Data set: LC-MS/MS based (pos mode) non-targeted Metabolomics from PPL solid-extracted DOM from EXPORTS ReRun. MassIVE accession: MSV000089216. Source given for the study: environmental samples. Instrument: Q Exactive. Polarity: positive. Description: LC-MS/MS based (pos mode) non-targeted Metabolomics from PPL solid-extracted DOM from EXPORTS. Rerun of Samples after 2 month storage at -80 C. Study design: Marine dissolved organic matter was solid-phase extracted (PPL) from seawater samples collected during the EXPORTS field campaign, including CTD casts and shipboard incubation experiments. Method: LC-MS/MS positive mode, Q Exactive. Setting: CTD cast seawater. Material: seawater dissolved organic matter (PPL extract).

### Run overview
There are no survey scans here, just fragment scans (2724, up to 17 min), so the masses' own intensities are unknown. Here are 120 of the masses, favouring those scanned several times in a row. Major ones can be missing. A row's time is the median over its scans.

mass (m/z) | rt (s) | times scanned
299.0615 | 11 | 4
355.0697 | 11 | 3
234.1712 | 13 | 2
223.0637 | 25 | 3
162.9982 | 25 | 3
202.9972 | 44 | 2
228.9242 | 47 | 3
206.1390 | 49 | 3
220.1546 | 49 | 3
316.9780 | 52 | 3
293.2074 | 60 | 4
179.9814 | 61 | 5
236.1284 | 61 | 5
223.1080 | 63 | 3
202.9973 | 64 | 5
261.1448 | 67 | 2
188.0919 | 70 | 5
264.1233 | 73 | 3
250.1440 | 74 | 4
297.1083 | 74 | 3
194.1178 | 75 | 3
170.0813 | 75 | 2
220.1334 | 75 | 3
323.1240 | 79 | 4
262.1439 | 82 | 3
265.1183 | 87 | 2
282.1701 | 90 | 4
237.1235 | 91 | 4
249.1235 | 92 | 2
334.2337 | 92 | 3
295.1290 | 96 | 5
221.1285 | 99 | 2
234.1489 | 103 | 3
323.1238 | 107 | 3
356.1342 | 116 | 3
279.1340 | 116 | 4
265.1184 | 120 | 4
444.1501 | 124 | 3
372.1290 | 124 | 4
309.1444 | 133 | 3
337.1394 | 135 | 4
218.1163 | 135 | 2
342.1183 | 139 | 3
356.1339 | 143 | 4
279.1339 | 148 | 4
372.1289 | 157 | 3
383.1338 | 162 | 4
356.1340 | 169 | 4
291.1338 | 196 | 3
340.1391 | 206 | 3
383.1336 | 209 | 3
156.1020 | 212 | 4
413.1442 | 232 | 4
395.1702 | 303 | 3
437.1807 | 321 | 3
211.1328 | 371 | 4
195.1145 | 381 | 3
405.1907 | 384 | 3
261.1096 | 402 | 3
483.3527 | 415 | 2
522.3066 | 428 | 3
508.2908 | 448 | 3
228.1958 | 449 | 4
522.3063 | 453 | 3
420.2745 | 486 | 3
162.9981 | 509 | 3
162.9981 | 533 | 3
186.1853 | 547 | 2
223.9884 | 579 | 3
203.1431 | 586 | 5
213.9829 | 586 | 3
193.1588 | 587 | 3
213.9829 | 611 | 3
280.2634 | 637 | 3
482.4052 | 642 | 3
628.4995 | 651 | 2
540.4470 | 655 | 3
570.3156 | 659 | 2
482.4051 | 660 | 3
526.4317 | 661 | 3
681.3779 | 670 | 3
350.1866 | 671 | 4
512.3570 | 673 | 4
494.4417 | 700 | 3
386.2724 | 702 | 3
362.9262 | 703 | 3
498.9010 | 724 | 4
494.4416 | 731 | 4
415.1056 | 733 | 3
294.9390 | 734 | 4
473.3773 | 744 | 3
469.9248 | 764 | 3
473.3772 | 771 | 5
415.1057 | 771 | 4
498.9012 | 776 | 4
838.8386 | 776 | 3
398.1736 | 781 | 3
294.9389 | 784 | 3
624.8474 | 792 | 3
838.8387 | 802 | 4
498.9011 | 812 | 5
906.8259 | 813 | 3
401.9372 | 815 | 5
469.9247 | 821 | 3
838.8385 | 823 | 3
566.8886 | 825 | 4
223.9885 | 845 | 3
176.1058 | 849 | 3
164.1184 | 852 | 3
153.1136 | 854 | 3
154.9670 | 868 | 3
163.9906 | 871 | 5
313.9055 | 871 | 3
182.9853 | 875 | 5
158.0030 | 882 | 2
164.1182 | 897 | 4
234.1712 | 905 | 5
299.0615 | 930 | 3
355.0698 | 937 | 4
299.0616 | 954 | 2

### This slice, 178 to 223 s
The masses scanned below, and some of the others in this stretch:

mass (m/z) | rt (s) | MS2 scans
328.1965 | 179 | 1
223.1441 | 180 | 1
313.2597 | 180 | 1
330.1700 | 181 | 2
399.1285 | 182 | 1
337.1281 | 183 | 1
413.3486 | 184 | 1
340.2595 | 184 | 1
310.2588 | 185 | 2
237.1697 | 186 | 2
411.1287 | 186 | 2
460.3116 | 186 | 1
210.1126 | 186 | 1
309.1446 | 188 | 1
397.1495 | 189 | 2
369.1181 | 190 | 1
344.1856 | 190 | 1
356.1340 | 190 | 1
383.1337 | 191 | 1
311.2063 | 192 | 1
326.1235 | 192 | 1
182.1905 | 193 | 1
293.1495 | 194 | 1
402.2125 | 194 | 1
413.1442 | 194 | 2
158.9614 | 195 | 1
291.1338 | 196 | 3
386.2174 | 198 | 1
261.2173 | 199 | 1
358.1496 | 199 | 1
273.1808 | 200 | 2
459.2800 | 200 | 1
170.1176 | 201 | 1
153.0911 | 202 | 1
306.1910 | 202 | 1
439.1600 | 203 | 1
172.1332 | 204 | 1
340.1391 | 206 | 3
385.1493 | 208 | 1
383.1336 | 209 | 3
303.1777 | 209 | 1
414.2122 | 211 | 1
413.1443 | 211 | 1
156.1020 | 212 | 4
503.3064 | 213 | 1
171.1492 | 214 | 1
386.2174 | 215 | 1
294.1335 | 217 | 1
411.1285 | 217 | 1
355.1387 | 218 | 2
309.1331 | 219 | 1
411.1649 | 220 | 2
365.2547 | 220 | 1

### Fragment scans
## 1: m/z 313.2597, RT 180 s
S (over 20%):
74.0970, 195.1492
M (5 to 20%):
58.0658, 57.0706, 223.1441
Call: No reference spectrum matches. Formula candidates: C16H33N4O2+, score 0.48. Low-mass fragments fit 74.0970 C4H12N+.

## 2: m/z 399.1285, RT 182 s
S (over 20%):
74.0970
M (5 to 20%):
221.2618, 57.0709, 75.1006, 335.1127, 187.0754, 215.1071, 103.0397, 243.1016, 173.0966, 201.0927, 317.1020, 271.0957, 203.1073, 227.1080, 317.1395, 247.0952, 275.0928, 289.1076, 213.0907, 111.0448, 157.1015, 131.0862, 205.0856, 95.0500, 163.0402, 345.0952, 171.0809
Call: Tentative composition C18H23O10+. A better scan would help confirm this. Much of the strong signal is not assigned to this ion.

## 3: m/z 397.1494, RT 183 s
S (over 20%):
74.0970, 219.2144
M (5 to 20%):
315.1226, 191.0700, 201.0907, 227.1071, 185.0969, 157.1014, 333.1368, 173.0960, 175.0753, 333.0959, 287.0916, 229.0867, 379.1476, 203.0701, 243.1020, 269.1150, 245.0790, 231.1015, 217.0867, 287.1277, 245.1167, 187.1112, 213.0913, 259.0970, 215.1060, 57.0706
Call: Likely formula C19H24O9 ([M+H]+, ion C19H25O9+).

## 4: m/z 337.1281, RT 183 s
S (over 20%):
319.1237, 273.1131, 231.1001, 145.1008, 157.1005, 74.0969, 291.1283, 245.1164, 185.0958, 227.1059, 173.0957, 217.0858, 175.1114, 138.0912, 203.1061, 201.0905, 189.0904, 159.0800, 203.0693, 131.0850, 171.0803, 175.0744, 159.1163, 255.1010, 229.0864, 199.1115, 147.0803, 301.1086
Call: Likely formula C17H20O7 ([M+H]+, ion C17H21O7+). A better scan would help confirm this. Estimated probability 0.77.
Annotated peaks:
- 301.1086: C17H17O5+ (2 H2O lost)
- 273.1131: C16H17O4+ (CH2O2 + H2O lost)
- 229.0864: C14H13O3+ (C3H8O4 lost)
- 217.0858: C13H13O3+ (C4H8O4 lost)
- 199.1115: C14H15O+ (C3H6O6 lost)
- 185.0958: C13H13O+ (C4H8O6 lost)
- 175.1114: C12H15O+ (C5H6O6 lost)
- 173.0957: C12H13O+ (C5H8O6 lost)
- 171.0803: C12H11O+ (C5H10O6 lost)
- 159.1163: C12H15+ (C5H6O7 lost)
- 159.0800: C11H11O+ (C6H10O6 lost)
- 147.0803: C10H11O+ (C7H10O6 lost)
- 145.1008: C11H13+ (C6H8O7 lost)
- 131.0850: C10H11+

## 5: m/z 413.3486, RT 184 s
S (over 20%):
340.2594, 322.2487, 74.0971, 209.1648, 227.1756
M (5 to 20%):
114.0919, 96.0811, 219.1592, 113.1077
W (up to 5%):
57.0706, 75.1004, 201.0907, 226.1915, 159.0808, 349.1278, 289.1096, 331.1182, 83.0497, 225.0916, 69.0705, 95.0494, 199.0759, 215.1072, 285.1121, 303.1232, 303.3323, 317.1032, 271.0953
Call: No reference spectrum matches. No formula scored well. Low-mass fragments fit 114.0919 C6H12NO+, 113.1077 C6H13N2+, 96.0811 C6H10N+, 74.0971 C4H12N+.

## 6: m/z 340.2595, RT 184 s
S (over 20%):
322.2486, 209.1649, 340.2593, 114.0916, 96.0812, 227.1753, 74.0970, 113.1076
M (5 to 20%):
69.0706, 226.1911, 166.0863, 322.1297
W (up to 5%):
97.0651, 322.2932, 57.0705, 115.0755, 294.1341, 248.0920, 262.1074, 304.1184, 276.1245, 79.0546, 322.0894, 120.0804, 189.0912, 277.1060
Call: Composition C18H34N3O3+; not identified further. Estimated probability 0.99.
Annotated peaks:
- 340.2593: C18H34N3O3+ precursor
- 227.1753: C12H23N2O2+ (C6H11NO lost)
- 226.1911: C12H24N3O+ (C6H10O2 lost)
- 209.1649: C12H21N2O+ (C6H13NO2 lost)
- 166.0863: C9H12NO2+ (C9H22N2O lost)
- 114.0916: C6H12NO+
- 113.1076: C6H13N2+
- 96.0812: C6H10N+
- 74.0970: C4H12N+
- 69.0706: C5H9+

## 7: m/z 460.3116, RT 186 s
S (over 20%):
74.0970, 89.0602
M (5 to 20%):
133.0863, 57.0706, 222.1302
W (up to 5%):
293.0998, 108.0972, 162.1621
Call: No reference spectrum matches. No formula scored well. Low-mass fragments fit 133.0863 C6H13O3+, 89.0602 C4H9O2+, 74.0970 C4H12N+.

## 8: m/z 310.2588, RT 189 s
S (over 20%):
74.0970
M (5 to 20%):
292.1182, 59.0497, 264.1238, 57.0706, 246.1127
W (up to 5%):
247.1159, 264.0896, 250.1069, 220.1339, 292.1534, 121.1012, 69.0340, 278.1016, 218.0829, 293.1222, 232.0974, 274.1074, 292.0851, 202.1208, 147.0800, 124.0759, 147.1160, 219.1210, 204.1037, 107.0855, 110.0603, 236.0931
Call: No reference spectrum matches. No formula scored well. Low-mass fragments fit 74.0970 C4H12N+, 59.0497 C3H7O+.

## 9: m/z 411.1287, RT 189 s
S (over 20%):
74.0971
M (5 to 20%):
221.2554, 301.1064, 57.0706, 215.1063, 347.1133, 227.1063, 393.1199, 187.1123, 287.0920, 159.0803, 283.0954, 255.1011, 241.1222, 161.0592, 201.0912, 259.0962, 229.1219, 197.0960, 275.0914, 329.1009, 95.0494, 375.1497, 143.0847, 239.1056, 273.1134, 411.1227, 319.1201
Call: Tentative composition C19H23O10+. Much of the strong signal is not assigned to this ion.

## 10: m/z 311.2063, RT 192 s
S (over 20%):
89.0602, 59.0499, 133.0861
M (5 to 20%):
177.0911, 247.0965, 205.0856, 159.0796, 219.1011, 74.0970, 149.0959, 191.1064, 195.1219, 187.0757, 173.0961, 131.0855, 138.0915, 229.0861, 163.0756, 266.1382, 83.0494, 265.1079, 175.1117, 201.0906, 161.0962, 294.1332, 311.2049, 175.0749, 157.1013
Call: Tentative composition C14H31O7+. Estimated probability 0.59.
Possible structures for C14H30O7 [M+H]+ (probability):
- 0.05 COCCOCCOCCOCCOCCOCCOC
- 0.03 CC(CO)OCC(C)OCCOCCOCCOCCO (in silico)
- 0.03 CC(O)COC(C)COCCOCCOCCOCCO (in silico)
- 0.89 none of these
Annotated peaks:
- 311.2049: C14H31O7+ precursor
- 163.0756: C10H11O2+
- 161.0962: C11H13O+
- 157.1013: C12H13+
- 149.0959: C10H13O+
- 133.0861: C6H13O3+ (C8H18O4 lost)
- 131.0855: C10H11+
- 89.0602: C4H9O2+
- 83.0494: C5H7O+
- 59.0499: C3H7O+

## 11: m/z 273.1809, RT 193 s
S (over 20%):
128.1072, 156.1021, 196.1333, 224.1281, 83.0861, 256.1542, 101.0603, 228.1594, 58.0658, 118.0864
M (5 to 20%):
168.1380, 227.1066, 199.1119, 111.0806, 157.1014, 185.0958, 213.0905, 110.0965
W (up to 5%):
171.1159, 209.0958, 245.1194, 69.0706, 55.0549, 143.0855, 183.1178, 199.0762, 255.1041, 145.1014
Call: Tentative composition C13H25N2O4+. Estimated probability 0.79.
Annotated peaks:
- 256.1542: C13H22NO4+ (NH3 lost)
- 228.1594: C12H22NO3+ (CH3NO lost)
- 224.1281: C12H18NO3+
- 196.1333: C11H18NO2+ (C2H7NO2 lost)
- 168.1380: C10H18NO+ (C3H7NO3 lost)
- 157.1014: C12H13+
- 156.1021: C8H14NO2+ (C5H11NO2 lost)
- 128.1072: C7H14NO+ (C6H11NO3 lost)
- 118.0864: C5H12NO2+ (C8H13NO2 lost)
- 111.0806: C7H11O+ (C6H14N2O3 lost)
- 110.0965: C7H12N+ (C6H13NO4 lost)
- 101.0603: C5H9O2+ (C8H16N2O2 lost)
- 83.0861: C6H11+ (C7H14N2O4 lost)
- 69.0706: C5H9+
- 58.0658: C3H8N+
- 55.0549: C4H7+

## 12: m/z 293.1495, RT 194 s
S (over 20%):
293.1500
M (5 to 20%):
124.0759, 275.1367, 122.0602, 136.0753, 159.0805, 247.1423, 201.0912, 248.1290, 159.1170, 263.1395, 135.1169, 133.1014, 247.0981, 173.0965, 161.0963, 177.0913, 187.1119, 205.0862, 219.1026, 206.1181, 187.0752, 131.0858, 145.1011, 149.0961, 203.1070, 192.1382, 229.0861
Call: Tentative composition C15H21N2O4+. Estimated probability 0.76.
Annotated peaks:
- 293.1500: C15H21N2O4+ precursor
- 263.1395: C14H19N2O3+ (CH2O lost)
- 248.1290: C14H18NO3+ (CH3NO lost)
- 247.0981: C14H15O4+ (CH6N2 lost)
- 229.0861: C14H13O3+
- 219.1026: C13H15O3+ (C2H6N2O lost)
- 206.1181: C12H16NO2+ (C3H5NO2 lost)
- 205.0862: C12H13O3+ (C3H8N2O lost)
- 203.1070: C13H15O2+ (C2H6N2O2 lost)
- 201.0912: C13H13O2+ (C2H8N2O2 lost)
- 192.1382: C12H18NO+ (C3H3NO3 lost)
- 187.1119: C13H15O+ (C2H6N2O3 lost)
- 187.0752: C12H11O2+ (C3H10N2O2 lost)
- 177.0913: C11H13O2+ (C4H8N2O2 lost)
- 173.0965: C12H13O+ (C3H8N2O3 lost)
- 161.0963: C11H13O+ (C4H8N2O3 lost)
- 159.1170: C12H15+ (C3H6N2O4 lost)
- 159.0805: C11H11O+ (C4H10N2O3 lost)
- 149.0961: C10H13O+ (C5H8N2O3 lost)
- 145.1011: C11H13+ (C4H8N2O4 lost)
- 136.0753: C8H10NO+ (C7H11NO3 lost)
- 135.1169: C10H15+ (C5H6N2O4 lost)
- 133.1014: C10H13+ (C5H8N2O4 lost)
- 131.0858: C10H11+ (C5H10N2O4 lost)
- 124.0759: C7H10NO+ (C8H11NO3 lost)
- 122.0602: C7H8NO+ (C8H13NO3 lost)

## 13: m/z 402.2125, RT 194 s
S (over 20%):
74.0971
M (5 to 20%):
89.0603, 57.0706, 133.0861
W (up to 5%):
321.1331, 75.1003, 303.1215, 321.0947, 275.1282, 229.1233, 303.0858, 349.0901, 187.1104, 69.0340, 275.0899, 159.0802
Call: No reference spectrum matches. Formula candidates: C19H32NO8+, score 0.67. Under C19H32NO8+: peaks explained: 133.0861 C6H13O3+, 89.0603 C4H9O2+, 57.0706 C4H9+.

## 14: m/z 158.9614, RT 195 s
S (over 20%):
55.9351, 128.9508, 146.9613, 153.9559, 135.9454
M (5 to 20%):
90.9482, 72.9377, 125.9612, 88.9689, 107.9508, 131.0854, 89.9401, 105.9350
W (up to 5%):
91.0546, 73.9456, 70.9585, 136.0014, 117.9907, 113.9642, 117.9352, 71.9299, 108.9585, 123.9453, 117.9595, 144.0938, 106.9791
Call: Likely salt cluster ion. Estimated probability 0.80.

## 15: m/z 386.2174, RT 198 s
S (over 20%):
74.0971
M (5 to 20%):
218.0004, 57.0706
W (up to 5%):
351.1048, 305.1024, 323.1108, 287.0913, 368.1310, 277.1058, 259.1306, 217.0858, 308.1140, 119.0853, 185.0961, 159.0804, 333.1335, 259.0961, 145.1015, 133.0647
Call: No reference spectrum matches. Formula candidates: C19H32NO7+, score 0.25. Low-mass fragments fit 74.0971 C4H12N+.

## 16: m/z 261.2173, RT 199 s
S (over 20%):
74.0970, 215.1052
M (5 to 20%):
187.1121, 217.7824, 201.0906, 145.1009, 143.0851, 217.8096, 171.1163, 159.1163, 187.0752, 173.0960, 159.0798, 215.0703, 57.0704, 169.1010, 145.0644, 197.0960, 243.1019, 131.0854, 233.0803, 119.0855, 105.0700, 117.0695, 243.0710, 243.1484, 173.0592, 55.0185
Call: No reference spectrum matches. No formula scored well. Low-mass fragments fit 74.0970 C4H12N+, 57.0704 C4H9+.

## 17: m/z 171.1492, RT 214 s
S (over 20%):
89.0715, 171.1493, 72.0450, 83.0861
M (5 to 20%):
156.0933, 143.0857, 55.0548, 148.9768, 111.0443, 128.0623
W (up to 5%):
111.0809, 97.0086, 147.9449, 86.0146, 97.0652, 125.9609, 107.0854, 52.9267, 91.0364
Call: Tentatively 3-Cyclohexyl-1,1-dimethylurea, CN(C)C(=O)NC1CCCCC1 (C9H18N2O, [M+H]+). Estimated probability 0.55.
Possible structures for C9H18N2O [M+H]+ (probability):
- 0.55 3-Cyclohexyl-1,1-dimethylurea, CN(C)C(=O)NC1CCCCC1
- 0.45 none of these
Annotated peaks:
- 171.1493: C9H19N2O+ precursor
- 89.0715: C3H9N2O+ (C6H10 lost)
- 83.0861: C6H11+ (C3H8N2O lost)
- 72.0450: C3H6NO+ (C6H13N lost)
- 55.0548: C4H7+ (C5H12N2O lost)

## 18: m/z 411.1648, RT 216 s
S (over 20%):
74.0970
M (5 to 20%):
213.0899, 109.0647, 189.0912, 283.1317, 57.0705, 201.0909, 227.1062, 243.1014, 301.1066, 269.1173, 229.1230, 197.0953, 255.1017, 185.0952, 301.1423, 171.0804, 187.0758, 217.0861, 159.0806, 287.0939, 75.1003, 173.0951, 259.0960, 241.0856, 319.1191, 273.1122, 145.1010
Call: Tentative composition C20H27O9+. A better scan would help confirm this.

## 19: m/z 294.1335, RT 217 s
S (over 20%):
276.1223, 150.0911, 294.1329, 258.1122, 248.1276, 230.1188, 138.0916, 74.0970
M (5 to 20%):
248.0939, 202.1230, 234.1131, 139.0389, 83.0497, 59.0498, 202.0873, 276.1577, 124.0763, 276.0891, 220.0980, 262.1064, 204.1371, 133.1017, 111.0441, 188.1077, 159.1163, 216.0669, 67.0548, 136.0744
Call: Likely formula C15H19NO5 ([M+H]+, ion C15H20NO5+). Estimated probability 0.79.
Annotated peaks:
- 294.1329: C15H20NO5+ precursor
- 258.1122: C15H16NO3+ (2 H2O lost)
- 234.1131: C13H16NO3+ (C2H4O2 lost)
- 230.1188: C14H16NO2+ (CH2O2 + H2O lost)
- 220.0980: C12H14NO3+ (C3H6O2 lost)
- 216.0669: C12H10NO3+
- 202.1230: C13H16NO+ (C2H4O4 lost)
- 202.0873: C12H12NO2+ (C3H8O3 lost)
- 188.1077: C12H14NO+ (C3H6O4 lost)
- 159.1163: C12H15+ (C3H5NO5 lost)
- 150.0911: C9H12NO+ (C6H8O4 lost)
- 139.0389: C7H7O3+ (C8H13NO2 lost)
- 138.0916: C8H12NO+ (C7H8O4 lost)
- 133.1017: C10H13+ (C5H7NO5 lost)
- 124.0763: C7H10NO+ (C8H10O4 lost)
- 111.0441: C6H7O2+ (C9H13NO3 lost)
- 83.0497: C5H7O+
- 74.0970: C4H12N+
- 67.0548: C5H7+
- 59.0498: C3H7O+

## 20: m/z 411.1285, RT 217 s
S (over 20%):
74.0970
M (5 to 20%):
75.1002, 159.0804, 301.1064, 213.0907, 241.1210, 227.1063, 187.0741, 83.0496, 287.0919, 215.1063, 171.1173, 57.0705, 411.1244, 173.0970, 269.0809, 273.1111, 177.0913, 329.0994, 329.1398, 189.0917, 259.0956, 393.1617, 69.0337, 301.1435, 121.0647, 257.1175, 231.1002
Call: Likely formula C19H22O10 ([M+H]+, ion C19H23O10+).

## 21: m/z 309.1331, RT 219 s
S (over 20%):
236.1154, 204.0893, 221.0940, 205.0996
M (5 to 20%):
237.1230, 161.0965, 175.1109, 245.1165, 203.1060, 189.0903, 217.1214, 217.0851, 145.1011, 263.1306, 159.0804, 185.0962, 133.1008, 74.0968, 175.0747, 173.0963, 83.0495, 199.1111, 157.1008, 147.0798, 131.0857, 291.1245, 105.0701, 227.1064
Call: Tentative composition C16H21O6+. A better scan would help confirm this. Much of the strong signal is not assigned to this ion.

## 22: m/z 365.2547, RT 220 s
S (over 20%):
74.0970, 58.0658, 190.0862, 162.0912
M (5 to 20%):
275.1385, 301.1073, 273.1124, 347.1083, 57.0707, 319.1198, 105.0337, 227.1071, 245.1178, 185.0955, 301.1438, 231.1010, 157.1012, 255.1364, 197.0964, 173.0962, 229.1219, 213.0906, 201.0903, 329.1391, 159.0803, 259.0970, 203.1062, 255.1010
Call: Tentative composition C19H33N4O3+. This ion alone may not settle the call. Estimated probability 0.55.
Annotated peaks:
- 197.0964: C14H13O+
- 190.0862: C11H12NO2+ (C8H21N3O lost)
- 173.0962: C12H13O+ (C7H20N4O2 lost)
- 162.0912: C10H12NO+
- 159.0803: C11H11O+
- 157.1012: C12H13+
- 105.0337: C7H5O+
- 74.0970: C4H12N+
- 58.0658: C3H8N+
- 57.0707: C4H9+

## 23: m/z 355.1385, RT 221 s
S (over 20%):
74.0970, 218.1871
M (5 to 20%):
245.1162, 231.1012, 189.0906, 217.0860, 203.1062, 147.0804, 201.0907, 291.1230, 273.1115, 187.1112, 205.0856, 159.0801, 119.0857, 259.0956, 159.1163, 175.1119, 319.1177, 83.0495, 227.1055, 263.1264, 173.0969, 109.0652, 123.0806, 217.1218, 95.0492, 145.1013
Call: Likely formula C17H22O8 ([M+H]+, ion C17H23O8+).

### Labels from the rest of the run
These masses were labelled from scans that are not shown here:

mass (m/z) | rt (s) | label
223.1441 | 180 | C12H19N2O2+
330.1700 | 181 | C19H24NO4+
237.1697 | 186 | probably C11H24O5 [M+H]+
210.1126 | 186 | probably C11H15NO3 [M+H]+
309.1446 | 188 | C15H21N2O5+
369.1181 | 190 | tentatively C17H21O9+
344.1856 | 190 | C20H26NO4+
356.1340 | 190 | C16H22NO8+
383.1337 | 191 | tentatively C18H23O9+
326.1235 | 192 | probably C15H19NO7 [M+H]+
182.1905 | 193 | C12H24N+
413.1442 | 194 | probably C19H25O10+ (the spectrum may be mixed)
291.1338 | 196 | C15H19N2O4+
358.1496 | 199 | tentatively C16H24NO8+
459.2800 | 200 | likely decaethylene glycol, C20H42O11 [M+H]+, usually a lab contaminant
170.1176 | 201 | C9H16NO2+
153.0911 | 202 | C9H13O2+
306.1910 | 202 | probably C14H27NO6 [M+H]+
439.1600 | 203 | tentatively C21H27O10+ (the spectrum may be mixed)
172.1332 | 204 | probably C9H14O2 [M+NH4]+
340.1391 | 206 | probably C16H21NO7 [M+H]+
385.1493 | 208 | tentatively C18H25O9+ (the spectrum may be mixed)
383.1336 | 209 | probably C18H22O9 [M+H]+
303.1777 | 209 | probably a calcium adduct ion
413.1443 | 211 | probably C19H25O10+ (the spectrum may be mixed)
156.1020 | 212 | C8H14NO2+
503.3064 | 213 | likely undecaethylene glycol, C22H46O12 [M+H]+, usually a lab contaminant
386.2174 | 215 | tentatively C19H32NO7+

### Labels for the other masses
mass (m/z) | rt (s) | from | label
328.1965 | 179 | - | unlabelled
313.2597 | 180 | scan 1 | unlabelled
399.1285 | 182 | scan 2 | tentatively C18H23O10+ (the spectrum may be mixed)
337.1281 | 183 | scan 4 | probably C17H20O7 [M+H]+
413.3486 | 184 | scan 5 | unlabelled
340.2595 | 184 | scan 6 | C18H34N3O3+
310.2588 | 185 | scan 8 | unlabelled
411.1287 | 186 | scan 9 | tentatively C19H23O10+ (the spectrum may be mixed)
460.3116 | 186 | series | likely a PEG-type polymer or detergent, in a series with steps of C2H4O
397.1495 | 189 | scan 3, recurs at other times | probably C19H24O9 [M+H]+ (perhaps background, or a peak's tail)
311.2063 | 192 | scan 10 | tentatively C14H31O7+
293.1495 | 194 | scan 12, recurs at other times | tentatively C15H21N2O4+ (perhaps background, or a peak's tail)
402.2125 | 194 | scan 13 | unlabelled
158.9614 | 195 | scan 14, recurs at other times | probably a salt cluster ion (perhaps background, or a peak's tail)
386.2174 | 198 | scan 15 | unlabelled
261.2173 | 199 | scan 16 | unlabelled
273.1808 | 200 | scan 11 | tentatively C13H25N2O4+
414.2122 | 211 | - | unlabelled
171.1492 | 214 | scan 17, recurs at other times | tentatively 3-Cyclohexyl-1,1-dimethylurea, C9H18N2O [M+H]+ (perhaps background, or a peak's tail)
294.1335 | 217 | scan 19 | probably C15H19NO5 [M+H]+
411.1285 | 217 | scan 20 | probably C19H22O10 [M+H]+
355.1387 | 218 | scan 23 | probably C17H22O8 [M+H]+
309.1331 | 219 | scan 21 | tentatively C16H21O6+ (the spectrum may be mixed)
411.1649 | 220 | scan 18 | tentatively C20H27O9+
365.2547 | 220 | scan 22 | tentatively C19H33N4O3+